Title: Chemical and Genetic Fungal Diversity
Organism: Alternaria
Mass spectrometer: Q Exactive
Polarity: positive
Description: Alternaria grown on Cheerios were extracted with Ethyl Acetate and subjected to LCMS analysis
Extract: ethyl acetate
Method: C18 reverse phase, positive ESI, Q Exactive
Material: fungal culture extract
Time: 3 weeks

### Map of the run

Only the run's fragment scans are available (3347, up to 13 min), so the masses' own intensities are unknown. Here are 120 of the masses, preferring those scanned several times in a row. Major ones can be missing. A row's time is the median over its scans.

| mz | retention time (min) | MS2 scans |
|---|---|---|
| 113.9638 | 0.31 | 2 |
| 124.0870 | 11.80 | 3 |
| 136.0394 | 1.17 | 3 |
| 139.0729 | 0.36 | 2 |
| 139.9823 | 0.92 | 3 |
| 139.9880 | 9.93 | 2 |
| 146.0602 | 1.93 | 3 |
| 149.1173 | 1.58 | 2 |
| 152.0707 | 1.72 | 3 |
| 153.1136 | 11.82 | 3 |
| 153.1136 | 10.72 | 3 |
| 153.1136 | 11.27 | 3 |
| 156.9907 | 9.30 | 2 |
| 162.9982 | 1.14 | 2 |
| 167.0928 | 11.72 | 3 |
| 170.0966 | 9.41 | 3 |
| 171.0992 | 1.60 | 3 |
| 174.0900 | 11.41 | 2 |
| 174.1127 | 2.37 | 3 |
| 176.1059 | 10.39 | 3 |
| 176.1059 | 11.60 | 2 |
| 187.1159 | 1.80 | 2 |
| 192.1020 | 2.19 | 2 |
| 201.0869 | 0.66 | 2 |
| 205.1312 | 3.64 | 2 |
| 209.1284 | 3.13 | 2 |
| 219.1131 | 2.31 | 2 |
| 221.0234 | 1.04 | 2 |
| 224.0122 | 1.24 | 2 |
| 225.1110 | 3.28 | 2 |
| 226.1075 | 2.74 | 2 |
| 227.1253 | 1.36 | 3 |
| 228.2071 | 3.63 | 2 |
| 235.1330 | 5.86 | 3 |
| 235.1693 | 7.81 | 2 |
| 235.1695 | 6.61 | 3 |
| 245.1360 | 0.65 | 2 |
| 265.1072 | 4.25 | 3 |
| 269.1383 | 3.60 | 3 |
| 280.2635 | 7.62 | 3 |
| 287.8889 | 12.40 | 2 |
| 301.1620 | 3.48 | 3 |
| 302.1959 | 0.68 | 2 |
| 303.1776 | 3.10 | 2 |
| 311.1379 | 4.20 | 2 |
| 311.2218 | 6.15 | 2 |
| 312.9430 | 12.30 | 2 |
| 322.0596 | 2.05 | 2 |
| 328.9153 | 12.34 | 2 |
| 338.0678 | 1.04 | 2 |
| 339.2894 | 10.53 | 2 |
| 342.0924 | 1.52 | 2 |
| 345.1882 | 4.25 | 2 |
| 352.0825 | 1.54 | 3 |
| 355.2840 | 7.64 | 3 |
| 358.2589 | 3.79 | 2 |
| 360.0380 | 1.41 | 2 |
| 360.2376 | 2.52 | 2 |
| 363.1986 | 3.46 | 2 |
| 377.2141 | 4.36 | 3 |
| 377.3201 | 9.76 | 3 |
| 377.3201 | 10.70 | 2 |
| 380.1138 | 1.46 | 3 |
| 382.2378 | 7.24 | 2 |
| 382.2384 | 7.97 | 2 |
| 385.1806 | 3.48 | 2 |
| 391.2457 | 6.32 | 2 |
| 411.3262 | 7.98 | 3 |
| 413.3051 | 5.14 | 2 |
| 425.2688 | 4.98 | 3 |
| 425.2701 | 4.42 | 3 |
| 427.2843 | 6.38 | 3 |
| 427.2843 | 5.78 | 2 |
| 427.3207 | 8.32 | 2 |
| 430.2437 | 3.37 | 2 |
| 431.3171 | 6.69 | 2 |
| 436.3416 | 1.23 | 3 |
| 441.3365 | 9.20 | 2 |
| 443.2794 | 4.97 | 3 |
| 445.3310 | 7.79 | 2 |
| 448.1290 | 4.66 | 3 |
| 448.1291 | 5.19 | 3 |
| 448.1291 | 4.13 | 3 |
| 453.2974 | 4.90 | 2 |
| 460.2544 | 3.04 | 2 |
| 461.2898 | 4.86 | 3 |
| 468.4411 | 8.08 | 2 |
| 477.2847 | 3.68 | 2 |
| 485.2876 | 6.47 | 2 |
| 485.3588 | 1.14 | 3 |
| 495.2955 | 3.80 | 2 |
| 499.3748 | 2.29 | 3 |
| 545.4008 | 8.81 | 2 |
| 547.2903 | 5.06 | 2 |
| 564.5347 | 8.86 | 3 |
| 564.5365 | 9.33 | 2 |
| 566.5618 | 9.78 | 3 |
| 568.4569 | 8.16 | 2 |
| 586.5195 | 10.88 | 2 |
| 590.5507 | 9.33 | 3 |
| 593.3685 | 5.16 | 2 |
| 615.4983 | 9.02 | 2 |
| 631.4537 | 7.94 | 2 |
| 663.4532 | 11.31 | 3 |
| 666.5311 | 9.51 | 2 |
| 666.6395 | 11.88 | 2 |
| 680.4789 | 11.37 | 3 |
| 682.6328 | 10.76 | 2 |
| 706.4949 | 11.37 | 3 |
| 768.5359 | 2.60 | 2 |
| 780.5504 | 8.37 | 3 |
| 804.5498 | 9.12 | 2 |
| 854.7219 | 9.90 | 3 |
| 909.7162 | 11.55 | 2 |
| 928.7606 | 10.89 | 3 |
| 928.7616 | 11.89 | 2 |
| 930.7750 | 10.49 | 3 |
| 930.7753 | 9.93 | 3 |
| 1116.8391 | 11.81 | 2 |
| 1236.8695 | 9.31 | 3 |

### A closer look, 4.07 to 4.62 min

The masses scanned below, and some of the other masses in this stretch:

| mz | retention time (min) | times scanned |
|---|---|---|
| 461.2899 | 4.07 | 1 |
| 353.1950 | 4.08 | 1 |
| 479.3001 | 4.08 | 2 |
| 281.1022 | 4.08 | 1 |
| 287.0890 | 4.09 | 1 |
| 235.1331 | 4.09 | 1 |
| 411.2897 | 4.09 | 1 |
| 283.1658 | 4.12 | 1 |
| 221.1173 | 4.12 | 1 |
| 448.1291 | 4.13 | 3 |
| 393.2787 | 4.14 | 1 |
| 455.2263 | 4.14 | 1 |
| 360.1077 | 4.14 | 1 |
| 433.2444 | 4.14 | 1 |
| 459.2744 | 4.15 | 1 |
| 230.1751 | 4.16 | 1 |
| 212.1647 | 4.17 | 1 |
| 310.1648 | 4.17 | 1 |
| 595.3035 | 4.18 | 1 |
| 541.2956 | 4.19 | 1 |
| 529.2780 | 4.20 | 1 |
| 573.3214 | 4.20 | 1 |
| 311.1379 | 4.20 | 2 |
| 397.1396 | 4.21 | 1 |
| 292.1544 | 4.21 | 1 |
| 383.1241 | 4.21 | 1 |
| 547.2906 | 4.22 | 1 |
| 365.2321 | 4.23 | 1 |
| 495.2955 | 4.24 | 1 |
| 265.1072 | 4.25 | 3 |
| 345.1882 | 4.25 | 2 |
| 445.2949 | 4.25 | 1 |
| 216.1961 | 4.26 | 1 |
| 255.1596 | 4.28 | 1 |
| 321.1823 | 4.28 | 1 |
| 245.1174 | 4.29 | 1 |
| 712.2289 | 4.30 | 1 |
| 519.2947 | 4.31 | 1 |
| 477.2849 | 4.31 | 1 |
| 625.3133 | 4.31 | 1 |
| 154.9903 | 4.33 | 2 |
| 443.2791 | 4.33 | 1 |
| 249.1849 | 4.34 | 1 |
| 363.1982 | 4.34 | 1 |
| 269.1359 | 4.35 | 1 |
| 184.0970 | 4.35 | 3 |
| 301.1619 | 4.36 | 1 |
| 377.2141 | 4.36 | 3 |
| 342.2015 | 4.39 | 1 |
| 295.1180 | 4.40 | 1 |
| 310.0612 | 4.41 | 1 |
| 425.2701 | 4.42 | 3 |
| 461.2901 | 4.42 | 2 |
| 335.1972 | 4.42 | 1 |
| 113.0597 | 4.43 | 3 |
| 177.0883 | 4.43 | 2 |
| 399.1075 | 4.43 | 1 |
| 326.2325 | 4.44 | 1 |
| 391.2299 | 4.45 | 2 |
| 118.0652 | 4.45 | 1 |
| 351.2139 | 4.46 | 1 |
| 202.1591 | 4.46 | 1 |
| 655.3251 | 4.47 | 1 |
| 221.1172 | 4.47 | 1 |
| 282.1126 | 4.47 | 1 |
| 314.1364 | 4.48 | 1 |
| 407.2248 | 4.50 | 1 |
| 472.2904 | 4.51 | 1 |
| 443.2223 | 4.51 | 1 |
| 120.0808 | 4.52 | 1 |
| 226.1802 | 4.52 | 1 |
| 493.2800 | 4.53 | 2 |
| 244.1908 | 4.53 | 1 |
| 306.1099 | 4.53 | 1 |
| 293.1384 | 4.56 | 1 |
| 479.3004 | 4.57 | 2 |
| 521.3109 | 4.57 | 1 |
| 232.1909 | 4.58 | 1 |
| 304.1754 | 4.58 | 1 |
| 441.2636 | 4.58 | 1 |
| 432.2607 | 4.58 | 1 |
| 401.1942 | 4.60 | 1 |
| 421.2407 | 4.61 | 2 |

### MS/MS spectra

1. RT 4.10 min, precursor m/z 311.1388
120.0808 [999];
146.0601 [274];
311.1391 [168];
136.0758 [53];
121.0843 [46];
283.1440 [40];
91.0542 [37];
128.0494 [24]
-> Tentative composition C18H19N2O3+.
Peaks:
- 120.0808 C8H10N+
- 136.0758 C8H10NO+
- 146.0601 C9H8NO+
- 311.1391 precursor

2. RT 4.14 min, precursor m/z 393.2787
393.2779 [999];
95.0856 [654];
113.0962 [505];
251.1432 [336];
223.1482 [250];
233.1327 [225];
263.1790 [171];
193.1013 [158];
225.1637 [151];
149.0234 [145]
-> The ion is best explained as C27H37O2+.
Peaks:
- 95.0856 C7H11+
- 113.0962 C7H13O+
- 193.1013 C15H13+
- 223.1482 C17H19+
- 225.1637 C17H21+
- 233.1327 C18H17+
- 251.1432 C18H19O+
- 263.1790 C20H23+
- 393.2779 precursor

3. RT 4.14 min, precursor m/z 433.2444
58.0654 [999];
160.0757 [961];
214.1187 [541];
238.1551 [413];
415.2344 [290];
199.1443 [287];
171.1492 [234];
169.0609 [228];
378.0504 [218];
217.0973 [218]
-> [M+H]+ of C22H32N4O5; a weak lead is CC(C)CC1NC(=O)C(C)N(C)C(=O)CNC(=O)C(C(O)c2ccccc2)N(C)C1=O or something close to it.
Peaks:
- 58.0654 C3H8N+
- 160.0757 C10H10NO+
- 169.0609 C7H9N2O3+
- 171.1492 C9H19N2O+
- 199.1443 C10H19N2O2+
- 214.1187 C9H16N3O3+
- 217.0973 C12H13N2O2+
- 238.1551 C12H20N3O2+
- 415.2344 C22H31N4O4+ (H2O lost)

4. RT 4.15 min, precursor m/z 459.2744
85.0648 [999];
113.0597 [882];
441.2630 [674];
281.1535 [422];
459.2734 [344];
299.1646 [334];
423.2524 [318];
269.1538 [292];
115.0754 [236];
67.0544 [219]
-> The ion is C27H39O6+.
Peaks:
- 67.0544 C5H7+
- 85.0648 C5H9O+
- 113.0597 C6H9O2+
- 115.0754 C6H11O2+
- 269.1538 C18H21O2+
- 281.1535 C19H21O2+
- 299.1646 C19H23O3+
- 423.2524 C27H35O4+ (2 H2O lost)
- 441.2630 C27H37O5+ (H2O lost)
- 459.2734 precursor

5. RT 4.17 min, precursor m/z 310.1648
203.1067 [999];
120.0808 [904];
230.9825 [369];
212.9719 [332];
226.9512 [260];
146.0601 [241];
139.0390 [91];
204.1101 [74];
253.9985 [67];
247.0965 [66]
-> Tentative composition C16H24NO5+.
Peaks:
- 139.0390 C7H7O3+
- 203.1067 C13H15O2+
- 247.0965 C14H15O4+

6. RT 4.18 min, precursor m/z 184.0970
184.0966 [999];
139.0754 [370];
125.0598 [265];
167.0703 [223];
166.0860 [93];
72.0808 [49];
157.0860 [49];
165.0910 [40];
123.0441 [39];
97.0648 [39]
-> Likely formula C9H13NO3 ([M+H]+, ion C9H14NO3+).
Ranked candidates for C9H13NO3 [M+H]+:
- 0.15 3-Aipta, CC(=O)C1=C(O)C(C(C)C)NC1=O
- 0.85 not listed
Peaks:
- 72.0808 C4H10N+
- 97.0648 C6H9O+ (C3H5NO2 lost)
- 123.0441 C7H7O2+ (C2H7NO lost)
- 125.0598 C7H9O2+ (C2H5NO lost)
- 139.0754 C8H11O2+ (CH3NO lost)
- 157.0860 C8H13O3+ (HCN lost)
- 166.0860 C9H12NO2+ (H2O lost)
- 167.0703 C9H11O3+ (NH3 lost)
- 184.0966 precursor

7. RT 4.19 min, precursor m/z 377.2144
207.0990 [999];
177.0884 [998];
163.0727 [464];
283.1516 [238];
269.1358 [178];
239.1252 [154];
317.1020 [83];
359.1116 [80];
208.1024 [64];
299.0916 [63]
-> C14H28N6O6, [M+H]+, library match (level 2). SMILES COCN(CO)c1nc(N(COC)COC)nc(N(COC)COC)n1.
Peaks:
- 163.0727 C6H7N6+
- 177.0884 C7H9N6+
- 207.0990 C8H11N6O+
- 283.1516 C11H19N6O3+

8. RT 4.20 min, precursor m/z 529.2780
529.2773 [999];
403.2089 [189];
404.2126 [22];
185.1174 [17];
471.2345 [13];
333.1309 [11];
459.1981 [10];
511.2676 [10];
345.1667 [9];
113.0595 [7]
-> Likely formula C28H42O8 ([M+Na]+, ion C28H42NaO8+).
Peaks:
- 185.1174 C10H17O3+
- 333.1309 C16H22NaO6+
- 345.1667 C18H26NaO5+
- 403.2089 C21H32NaO6+
- 459.1981 C23H32NaO8+ (C5H10 lost)
- 471.2345 C25H36NaO7+ (C3H6O lost)
- 511.2676 C28H40NaO7+ (H2O lost)
- 529.2773 precursor

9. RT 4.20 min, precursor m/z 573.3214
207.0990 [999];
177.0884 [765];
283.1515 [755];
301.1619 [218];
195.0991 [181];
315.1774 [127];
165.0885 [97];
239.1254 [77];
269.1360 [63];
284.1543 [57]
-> Tentative composition C36H45O6+. This ion alone may not settle the call. Much of the strong signal is not assigned to this ion.

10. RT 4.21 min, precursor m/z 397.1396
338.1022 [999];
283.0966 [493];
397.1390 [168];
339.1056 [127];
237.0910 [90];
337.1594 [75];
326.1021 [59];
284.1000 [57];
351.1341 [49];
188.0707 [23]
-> Tentative composition C21H21N2O6+.
Peaks:
- 237.0910 C16H13O2+
- 283.0966 C17H15O4+
- 326.1021 C18H16NO5+ (C3H5NO lost)
- 338.1022 C19H16NO5+ (C2H5NO lost)
- 351.1341 C20H19N2O4+ (CH2O2 lost)
- 397.1390 precursor

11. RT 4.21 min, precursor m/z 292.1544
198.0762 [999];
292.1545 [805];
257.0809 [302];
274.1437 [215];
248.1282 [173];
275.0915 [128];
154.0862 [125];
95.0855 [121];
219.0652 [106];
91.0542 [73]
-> Likely formula C16H21NO4 ([M+H]+, ion C16H22NO4+).
Peaks:
- 91.0542 C7H7+
- 95.0855 C7H11+
- 154.0862 C8H12NO2+
- 198.0762 C9H12NO4+ (C7H10 lost)
- 219.0652 C12H11O4+ (C4H11N lost)
- 248.1282 C14H18NO3+ (C2H4O lost)
- 274.1437 C16H20NO3+ (H2O lost)
- 292.1545 precursor

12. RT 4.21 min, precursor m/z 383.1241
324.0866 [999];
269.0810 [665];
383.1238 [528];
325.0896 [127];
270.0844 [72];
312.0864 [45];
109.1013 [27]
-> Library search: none. Tentative formulas, best first: C20H19N2O6+ 0.88. If right, neutral C20H18N2O6, [M+H]+. Under C20H19N2O6+: fragment formulas: 324.0866 C18H14NO5+, 312.0864 C17H14NO5+, 269.0810 C16H13O4+.

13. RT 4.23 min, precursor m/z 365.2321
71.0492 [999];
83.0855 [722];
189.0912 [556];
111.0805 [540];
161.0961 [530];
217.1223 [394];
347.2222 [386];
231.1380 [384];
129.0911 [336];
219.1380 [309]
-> The ion is C21H33O5+.
Peaks:
- 71.0492 C4H7O+
- 83.0855 C6H11+
- 111.0805 C7H11O+
- 129.0911 C7H13O2+
- 161.0961 C11H13O+
- 189.0912 C12H13O2+
- 217.1223 C14H17O2+
- 219.1380 C14H19O2+
- 231.1380 C15H19O2+
- 347.2222 C21H31O4+ (H2O lost)

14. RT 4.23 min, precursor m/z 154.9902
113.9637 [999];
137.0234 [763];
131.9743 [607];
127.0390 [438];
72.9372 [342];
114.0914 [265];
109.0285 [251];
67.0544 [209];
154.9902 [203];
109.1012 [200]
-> Likely iron adduct ion: FeC4H7N2O+.

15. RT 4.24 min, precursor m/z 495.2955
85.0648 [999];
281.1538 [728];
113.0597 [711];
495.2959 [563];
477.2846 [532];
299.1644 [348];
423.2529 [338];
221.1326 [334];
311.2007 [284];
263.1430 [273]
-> Likely formula C27H42O8 ([M+H]+, ion C27H43O8+).
Peaks:
- 85.0648 C5H9O+
- 113.0597 C6H9O2+
- 221.1326 C17H17+
- 263.1430 C19H19O+
- 423.2529 C27H35O4+
- 477.2846 C27H41O7+ (H2O lost)
- 495.2959 precursor

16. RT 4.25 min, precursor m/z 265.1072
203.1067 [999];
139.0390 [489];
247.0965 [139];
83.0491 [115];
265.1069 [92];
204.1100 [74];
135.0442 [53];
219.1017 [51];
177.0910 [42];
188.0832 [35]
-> Likely formula C14H16O5 ([M+H]+, ion C14H17O5+).
Ranked candidates for C14H16O5 [M+H]+:
- 0.24 Infectopyrone, COc1cc(C(C)=CC(C)=CC(=O)O)oc(=O)c1C
- 0.09 COc1cc(C(C)C2OC(=O)C=C2C)oc(=O)c1C
- 0.67 not listed
Peaks:
- 83.0491 C5H7O+
- 135.0442 C8H7O2+
- 139.0390 C7H7O3+
- 177.0910 C11H13O2+ (C3H4O3 lost)
- 203.1067 C13H15O2+ (CH2O3 lost)
- 219.1017 C13H15O3+ (CH2O2 lost)
- 247.0965 C14H15O4+ (H2O lost)
- 265.1069 precursor

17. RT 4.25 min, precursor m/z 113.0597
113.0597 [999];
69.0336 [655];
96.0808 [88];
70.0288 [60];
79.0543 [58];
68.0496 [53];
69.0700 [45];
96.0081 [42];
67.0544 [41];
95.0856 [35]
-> The ion is C6H9O2+.
Ranked candidates for C6H10O3 [M+H-H2O]+:
- 0.39 (Hydroxyethyl)methacrylate, C=C(C)C(=O)OCCO
- 0.61 not listed
Peaks:
- 67.0544 C5H7+ (CH2O2 lost)
- 69.0336 C4H5O+ (C2H4O lost)
- 69.0700 C5H9+ (CO2 lost)
- 113.0597 precursor

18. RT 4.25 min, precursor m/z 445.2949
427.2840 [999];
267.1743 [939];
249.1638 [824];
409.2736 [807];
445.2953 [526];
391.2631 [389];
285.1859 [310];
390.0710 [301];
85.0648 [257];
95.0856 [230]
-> The ion is C27H41O5+.
Peaks:
- 85.0648 C5H9O+
- 95.0856 C7H11+
- 267.1743 C19H23O+
- 285.1859 C19H25O2+
- 391.2631 C27H35O2+ (3 H2O lost)
- 409.2736 C27H37O3+ (2 H2O lost)
- 427.2840 C27H39O4+ (H2O lost)
- 445.2953 precursor

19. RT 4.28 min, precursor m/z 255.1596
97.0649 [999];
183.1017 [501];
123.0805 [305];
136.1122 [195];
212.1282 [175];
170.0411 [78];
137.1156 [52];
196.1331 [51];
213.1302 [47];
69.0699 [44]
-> Tentative composition C14H23O4+. A better scan would help confirm this.
Peaks:
- 69.0699 C5H9+
- 97.0649 C6H9O+
- 123.0805 C8H11O+
- 183.1017 C10H15O3+ (C4H8O lost)

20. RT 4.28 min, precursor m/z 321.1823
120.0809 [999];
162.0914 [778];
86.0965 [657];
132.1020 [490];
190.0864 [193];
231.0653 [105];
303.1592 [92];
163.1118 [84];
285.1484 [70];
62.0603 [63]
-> Likely formula C17H24N2O4 ([M+H]+, ion C17H25N2O4+).
Peaks:
- 62.0603 C2H8NO+
- 86.0965 C5H12N+
- 120.0809 C8H10N+
- 132.1020 C6H14NO2+
- 162.0914 C10H12NO+
- 163.1118 C11H15O+
- 190.0864 C11H12NO2+

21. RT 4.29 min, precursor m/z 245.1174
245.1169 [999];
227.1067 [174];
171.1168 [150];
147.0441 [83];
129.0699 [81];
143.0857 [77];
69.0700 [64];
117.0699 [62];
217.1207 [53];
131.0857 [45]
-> Precursor ion composition C15H17O3+; no structure assigned.
Peaks:
- 69.0700 C5H9+
- 117.0699 C9H9+
- 129.0699 C10H9+
- 131.0857 C10H11+
- 143.0857 C11H11+
- 147.0441 C9H7O2+ (C6H10O lost)
- 171.1168 C13H15+ (C2H2O3 lost)
- 227.1067 C15H15O2+ (H2O lost)
- 245.1169 precursor

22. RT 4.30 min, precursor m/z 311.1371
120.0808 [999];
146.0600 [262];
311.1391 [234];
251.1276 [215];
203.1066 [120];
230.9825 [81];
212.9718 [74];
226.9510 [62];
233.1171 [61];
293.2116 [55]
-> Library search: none. No confident formula. Low-mass fragments fit 120.0808 C8H10N+.

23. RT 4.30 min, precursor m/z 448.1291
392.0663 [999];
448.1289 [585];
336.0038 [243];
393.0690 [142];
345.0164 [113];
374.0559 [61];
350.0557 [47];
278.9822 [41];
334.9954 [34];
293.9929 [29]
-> Likely metal adduct ion.

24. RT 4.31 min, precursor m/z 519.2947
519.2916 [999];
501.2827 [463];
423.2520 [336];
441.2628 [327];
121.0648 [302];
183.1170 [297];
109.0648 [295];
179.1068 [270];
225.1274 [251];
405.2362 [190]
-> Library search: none. No confident formula. Low-mass fragments fit 121.0648 C8H9O+, 109.0648 C7H9O+.

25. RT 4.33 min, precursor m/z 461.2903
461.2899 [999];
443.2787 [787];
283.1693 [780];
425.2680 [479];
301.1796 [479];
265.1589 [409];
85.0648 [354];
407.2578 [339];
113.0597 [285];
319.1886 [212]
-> The ion is C27H41O6+.
Peaks:
- 85.0648 C5H9O+
- 113.0597 C6H9O2+
- 283.1693 C19H23O2+
- 301.1796 C19H25O3+
- 407.2578 C27H35O3+ (3 H2O lost)
- 425.2680 C27H37O4+ (2 H2O lost)
- 443.2787 C27H39O5+ (H2O lost)
- 461.2899 precursor

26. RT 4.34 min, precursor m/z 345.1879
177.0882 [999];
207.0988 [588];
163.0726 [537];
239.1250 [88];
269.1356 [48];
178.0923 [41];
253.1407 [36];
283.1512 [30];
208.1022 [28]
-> The ion is C13H25N6O5+. This ion alone may not settle the call.
Peaks:
- 163.0726 C6H7N6+
- 177.0882 C7H9N6+
- 239.1250 C9H15N6O2+
- 269.1356 C10H17N6O3+ (C3H8O2 lost)

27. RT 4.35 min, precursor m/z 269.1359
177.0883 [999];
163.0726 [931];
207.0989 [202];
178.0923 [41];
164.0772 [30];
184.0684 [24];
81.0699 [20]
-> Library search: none. Tentative formulas, best first: C12H22NaO5+ 0.24.

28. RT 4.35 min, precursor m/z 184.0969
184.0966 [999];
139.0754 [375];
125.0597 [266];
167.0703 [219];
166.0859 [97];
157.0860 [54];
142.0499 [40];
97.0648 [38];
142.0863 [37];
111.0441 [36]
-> Likely formula C9H13NO3 ([M+H]+, ion C9H14NO3+).
Ranked candidates for C9H13NO3 [M+H]+:
- 0.15 3-Aipta, CC(=O)C1=C(O)C(C(C)C)NC1=O
- 0.85 not listed
Peaks:
- 97.0648 C6H9O+ (C3H5NO2 lost)
- 111.0441 C6H7O2+ (C3H7NO lost)
- 125.0597 C7H9O2+ (C2H5NO lost)
- 139.0754 C8H11O2+ (CH3NO lost)
- 142.0499 C6H8NO3+ (C3H6 lost)
- 142.0863 C7H12NO2+ (C2H2O lost)
- 157.0860 C8H13O3+ (HCN lost)
- 166.0859 C9H12NO2+ (H2O lost)
- 167.0703 C9H11O3+ (NH3 lost)
- 184.0966 precursor

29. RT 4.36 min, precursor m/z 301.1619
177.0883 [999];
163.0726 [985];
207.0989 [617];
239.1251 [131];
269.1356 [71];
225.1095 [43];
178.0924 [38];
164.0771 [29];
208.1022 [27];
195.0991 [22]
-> Likely formula C11H20N6O4 ([M+H]+, ion C11H21N6O4+).
Ranked candidates:
- 0.18 COCNc1nc(N(CO)COC)nc(N(CO)COC)n1 as [M+H-H2O]+
- 0.07 COCNc1nc(NC(C)=O)nc(N(COC)COC)n1 as [M+H]+
- 0.06 COCN(CO)c1nc(NCO)nc(N(COC)COC)n1 as [M+H-H2O]+
- 0.04 COCNc1nc(N(C)COC)nc(N(C=O)COC)n1 as [M+H]+
- 0.65 not listed
Peaks:
- 163.0726 C6H7N6+
- 207.0989 C8H11N6O+
- 225.1095 C8H13N6O2+ (C3H8O2 lost)
- 239.1251 C9H15N6O2+ (C2H6O2 lost)
- 269.1356 C10H17N6O3+ (CH4O lost)

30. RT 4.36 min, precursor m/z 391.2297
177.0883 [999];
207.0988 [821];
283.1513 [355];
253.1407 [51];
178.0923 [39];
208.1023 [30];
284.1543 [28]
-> Putatively Hexa(methoxymethyl)melamine (C15H30N6O6, [M+H]+): COCN(COC)c1nc(N(COC)COC)nc(N(COC)COC)n1.
Peaks:
- 177.0883 C7H9N6+
- 207.0988 C8H11N6O+

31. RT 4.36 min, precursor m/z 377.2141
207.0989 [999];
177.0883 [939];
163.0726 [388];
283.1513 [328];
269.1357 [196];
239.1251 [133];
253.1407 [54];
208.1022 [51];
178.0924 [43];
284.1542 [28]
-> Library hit: COCN(CO)c1nc(N(COC)COC)nc(N(COC)COC)n1; C14H28N6O6; [M+H]+.
Peaks:
- 163.0726 C6H7N6+
- 177.0883 C7H9N6+
- 207.0989 C8H11N6O+
- 283.1513 C11H19N6O3+

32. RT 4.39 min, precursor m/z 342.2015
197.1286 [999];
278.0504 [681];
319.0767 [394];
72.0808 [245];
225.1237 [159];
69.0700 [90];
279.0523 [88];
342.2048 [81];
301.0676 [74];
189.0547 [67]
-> Likely formula C16H27N3O5 ([M+H]+, ion C16H28N3O5+).
Peaks:
- 69.0700 C5H9+
- 72.0808 C4H10N+
- 197.1286 C10H17N2O2+
- 225.1237 C11H17N2O3+
- 342.2048 precursor

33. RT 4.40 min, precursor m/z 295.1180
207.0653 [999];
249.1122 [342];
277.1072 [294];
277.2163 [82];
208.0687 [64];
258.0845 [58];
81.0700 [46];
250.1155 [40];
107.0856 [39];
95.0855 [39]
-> [M+H]+ of C15H18O6; a weak lead is COc1c(C)c2c(c(O)c1CCC(C)C(=O)O)C(=O)OC2 or something close to it.
Ranked candidates for C15H18O6 [M+H]+:
- 0.22 COc1c(C)c2c(c(O)c1CCC(C)C(=O)O)C(=O)OC2
- 0.78 not listed
Peaks:
- 81.0700 C6H9+
- 207.0653 C11H11O4+ (C4H8O2 lost)
- 249.1122 C14H17O4+ (CH2O2 lost)
- 277.1072 C15H17O5+ (H2O lost)

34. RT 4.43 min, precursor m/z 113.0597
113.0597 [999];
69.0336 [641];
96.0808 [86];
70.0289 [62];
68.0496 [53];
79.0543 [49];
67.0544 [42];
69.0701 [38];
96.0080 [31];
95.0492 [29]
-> The ion is C6H9O2+.
Ranked candidates for C6H10O3 [M+H-H2O]+:
- 0.39 (Hydroxyethyl)methacrylate, C=C(C)C(=O)OCCO
- 0.61 not listed
Peaks:
- 67.0544 C5H7+ (CH2O2 lost)
- 69.0336 C4H5O+ (C2H4O lost)
- 69.0701 C5H9+ (CO2 lost)
- 95.0492 C6H7O+ (H2O lost)
- 113.0597 precursor

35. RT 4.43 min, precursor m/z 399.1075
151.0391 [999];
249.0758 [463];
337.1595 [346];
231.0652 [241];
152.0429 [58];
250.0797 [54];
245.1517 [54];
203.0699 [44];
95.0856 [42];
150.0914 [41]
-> Likely formula C21H18O8 ([M+H]+, ion C21H19O8+).
Ranked candidates:
- 0.40 Mitorubrinol, Cc1cc(O)cc(O)c1C(=O)OC1(C)C(=O)C=C2C=C(C=CCO)OC=C2C1=O as [M+H]+
- 0.04 Montagnuphilone A, Cc1cc(O)cc(O)c1C(=O)OC1CC2=C(COC(C=CC(=O)O)=C2)C(=O)C1(C)O as [M+H-H2O]+
- 0.56 not listed
Peaks:
- 95.0856 C7H11+
- 151.0391 C8H7O3+
- 203.0699 C12H11O3+
- 231.0652 C13H11O4+
- 249.0758 C13H13O5+

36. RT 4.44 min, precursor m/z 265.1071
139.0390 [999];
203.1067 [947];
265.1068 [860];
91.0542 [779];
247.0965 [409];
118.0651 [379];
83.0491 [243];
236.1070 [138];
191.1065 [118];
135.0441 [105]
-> Likely formula C14H16O5 ([M+H]+, ion C14H17O5+).
Ranked candidates for C14H16O5 [M+H]+:
- 0.24 Infectopyrone, COc1cc(C(C)=CC(C)=CC(=O)O)oc(=O)c1C
- 0.09 COc1cc(C(C)C2OC(=O)C=C2C)oc(=O)c1C
- 0.67 not listed
Peaks:
- 83.0491 C5H7O+
- 91.0542 C7H7+
- 135.0441 C8H7O2+
- 139.0390 C7H7O3+
- 191.1065 C12H15O2+ (C2H2O3 lost)
- 203.1067 C13H15O2+ (CH2O3 lost)
- 247.0965 C14H15O4+ (H2O lost)
- 265.1068 precursor

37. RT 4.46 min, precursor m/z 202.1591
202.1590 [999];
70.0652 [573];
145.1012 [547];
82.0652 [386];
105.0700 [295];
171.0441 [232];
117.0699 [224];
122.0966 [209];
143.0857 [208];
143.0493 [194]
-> The ion is C14H20N+.
Peaks:
- 70.0652 C4H8N+
- 82.0652 C5H8N+
- 105.0700 C8H9+ (C6H11N lost)
- 117.0699 C9H9+ (C5H11N lost)
- 122.0966 C8H12N+ (C6H8 lost)
- 143.0857 C11H11+ (C3H9N lost)
- 145.1012 C11H13+ (C3H7N lost)
- 202.1590 precursor

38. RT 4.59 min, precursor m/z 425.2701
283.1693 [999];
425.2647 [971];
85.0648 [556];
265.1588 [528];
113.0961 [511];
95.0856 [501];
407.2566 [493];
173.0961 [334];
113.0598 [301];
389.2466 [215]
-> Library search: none. No confident formula. Low-mass fragments fit 113.0961 C7H13O+, 113.0598 C6H9O2+, 95.0856 C7H11+, 85.0648 C5H9O+.

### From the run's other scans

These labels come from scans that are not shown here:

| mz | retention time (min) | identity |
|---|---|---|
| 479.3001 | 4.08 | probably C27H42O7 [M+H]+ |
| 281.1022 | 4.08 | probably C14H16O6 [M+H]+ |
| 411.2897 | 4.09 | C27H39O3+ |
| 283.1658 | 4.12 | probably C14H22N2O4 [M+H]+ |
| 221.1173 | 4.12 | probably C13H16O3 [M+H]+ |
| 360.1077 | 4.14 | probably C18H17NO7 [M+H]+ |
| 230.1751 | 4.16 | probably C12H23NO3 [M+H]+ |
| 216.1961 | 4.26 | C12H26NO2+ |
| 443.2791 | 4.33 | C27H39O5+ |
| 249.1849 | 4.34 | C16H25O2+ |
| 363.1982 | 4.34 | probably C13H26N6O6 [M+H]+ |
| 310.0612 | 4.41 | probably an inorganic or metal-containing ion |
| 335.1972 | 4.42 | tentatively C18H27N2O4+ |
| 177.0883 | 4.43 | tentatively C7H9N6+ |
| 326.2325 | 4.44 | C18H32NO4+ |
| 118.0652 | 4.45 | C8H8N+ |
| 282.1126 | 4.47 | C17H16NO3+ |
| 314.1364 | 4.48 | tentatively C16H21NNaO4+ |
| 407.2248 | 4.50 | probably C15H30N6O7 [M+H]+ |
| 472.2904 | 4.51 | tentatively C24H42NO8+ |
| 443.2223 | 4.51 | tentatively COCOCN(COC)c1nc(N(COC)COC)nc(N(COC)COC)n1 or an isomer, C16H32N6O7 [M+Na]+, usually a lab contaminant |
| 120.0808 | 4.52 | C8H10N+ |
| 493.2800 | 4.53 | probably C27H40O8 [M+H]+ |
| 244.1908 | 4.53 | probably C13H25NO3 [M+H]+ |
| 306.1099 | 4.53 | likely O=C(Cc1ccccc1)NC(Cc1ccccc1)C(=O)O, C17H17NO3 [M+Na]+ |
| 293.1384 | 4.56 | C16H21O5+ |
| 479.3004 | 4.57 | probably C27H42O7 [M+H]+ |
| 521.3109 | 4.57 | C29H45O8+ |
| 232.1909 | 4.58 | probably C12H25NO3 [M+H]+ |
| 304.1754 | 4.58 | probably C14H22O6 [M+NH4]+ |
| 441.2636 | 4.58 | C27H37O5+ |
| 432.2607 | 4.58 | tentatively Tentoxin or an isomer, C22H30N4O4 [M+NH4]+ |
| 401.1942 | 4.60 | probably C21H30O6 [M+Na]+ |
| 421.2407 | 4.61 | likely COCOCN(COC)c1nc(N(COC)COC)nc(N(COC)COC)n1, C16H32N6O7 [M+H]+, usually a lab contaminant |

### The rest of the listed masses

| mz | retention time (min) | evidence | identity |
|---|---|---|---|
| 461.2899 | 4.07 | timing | probably [M+H-H2O]+ of the molecule that gives 479.3001 (C27H42O7) |
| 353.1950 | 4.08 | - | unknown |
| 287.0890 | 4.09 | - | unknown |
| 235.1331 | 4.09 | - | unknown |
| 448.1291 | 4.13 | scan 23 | probably a metal adduct ion |
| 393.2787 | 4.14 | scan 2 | C27H37O2+ |
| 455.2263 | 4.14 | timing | probably [M+Na]+ of the molecule that gives 433.2444 (C22H32N4O5) |
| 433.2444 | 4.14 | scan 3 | tentatively CC(C)CC1NC(=O)C(C)N(C)C(=O)CNC(=O)C(C(O)c2ccccc2)N(C)C1=O or an isomer, C22H32N4O5 [M+H]+ |
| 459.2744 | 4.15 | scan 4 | C27H39O6+ |
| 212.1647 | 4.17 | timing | probably [M+H-H2O]+ of the molecule that gives 230.1751 (C12H23NO3) |
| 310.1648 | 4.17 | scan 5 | tentatively C16H24NO5+ |
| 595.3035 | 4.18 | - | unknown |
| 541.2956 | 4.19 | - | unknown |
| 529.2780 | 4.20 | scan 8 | probably C28H42O8 [M+Na]+ |
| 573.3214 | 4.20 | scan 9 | tentatively C36H45O6+ (the spectrum may be mixed) |
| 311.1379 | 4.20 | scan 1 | tentatively C18H19N2O3+ |
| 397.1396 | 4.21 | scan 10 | tentatively C21H21N2O6+ |
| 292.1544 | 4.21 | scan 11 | probably C16H21NO4 [M+H]+ |
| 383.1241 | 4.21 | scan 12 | unknown |
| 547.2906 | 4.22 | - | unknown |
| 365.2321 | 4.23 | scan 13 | C21H33O5+ |
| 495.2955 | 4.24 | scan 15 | probably C27H42O8 [M+H]+ |
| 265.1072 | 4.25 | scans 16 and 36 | probably C14H16O5 [M+H]+ |
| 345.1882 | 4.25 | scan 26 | probably C13H25N6O5+ |
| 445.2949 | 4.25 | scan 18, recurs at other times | C27H41O5+ (perhaps background, or a peak's tail) |
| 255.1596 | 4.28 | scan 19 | tentatively C14H23O4+ |
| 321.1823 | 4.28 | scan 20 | probably C17H24N2O4 [M+H]+ |
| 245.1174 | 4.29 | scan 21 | C15H17O3+ |
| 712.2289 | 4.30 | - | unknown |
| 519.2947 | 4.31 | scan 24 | unknown |
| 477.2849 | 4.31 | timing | probably [M+H-H2O]+ of the molecule that gives 495.2955 (C27H42O8) |
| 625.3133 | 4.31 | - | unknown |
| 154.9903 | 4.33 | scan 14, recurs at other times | probably an iron adduct ion (perhaps background, or a peak's tail) |
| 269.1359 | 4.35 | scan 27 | unknown |
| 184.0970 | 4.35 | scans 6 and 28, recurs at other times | probably C9H13NO3 [M+H]+ (perhaps background, or a peak's tail) |
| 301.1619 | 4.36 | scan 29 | probably C11H20N6O4 [M+H]+ |
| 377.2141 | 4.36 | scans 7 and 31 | putatively COCN(CO)c1nc(N(COC)COC)nc(N(COC)COC)n1, C14H28N6O6 [M+H]+, usually a lab contaminant |
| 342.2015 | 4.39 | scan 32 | probably C16H27N3O5 [M+H]+ |
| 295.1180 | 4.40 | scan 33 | tentatively COc1c(C)c2c(c(O)c1CCC(C)C(=O)O)C(=O)OC2 or an isomer, C15H18O6 [M+H]+ |
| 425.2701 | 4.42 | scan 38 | unknown |
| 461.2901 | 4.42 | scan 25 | C27H41O6+ |
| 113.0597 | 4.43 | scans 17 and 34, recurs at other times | C6H9O2+ (perhaps background, or a peak's tail) |
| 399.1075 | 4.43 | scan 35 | probably C21H18O8 [M+H]+ |
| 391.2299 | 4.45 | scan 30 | putatively Hexa(methoxymethyl)melamine, C15H30N6O6 [M+H]+, usually a lab contaminant |
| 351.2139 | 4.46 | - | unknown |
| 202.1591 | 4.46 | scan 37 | C14H20N+ |
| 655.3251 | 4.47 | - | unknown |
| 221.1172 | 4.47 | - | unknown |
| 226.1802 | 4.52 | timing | probably [M+H-H2O]+ of the molecule that gives 244.1908 (C13H25NO3) |

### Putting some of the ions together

- At 4.08 min, 2 masses probably come from one molecule, C27H42O7: 479.3001 [M+H]+ and 461.2899 [M+H-H2O]+.
- At 4.14 min, 2 masses probably come from one molecule, tentatively CC(C)CC1NC(=O)C(C)N(C)C(=O)CNC(=O)C(C(O)c2ccccc2)N(C)C1=O or an isomer (C22H32N4O5): 433.2444 [M+H]+ and 455.2263 [M+Na]+.
- At 4.16 min, 2 masses probably come from one molecule, C12H23NO3: 230.1751 [M+H]+ and 212.1647 [M+H-H2O]+.
- At 4.24 min, 2 masses probably come from one molecule, C27H42O8: 495.2955 [M+H]+ and 477.2849 [M+H-H2O]+.
- At 4.53 min, 2 masses probably come from one molecule, C13H25NO3: 244.1908 [M+H]+ and 226.1802 [M+H-H2O]+.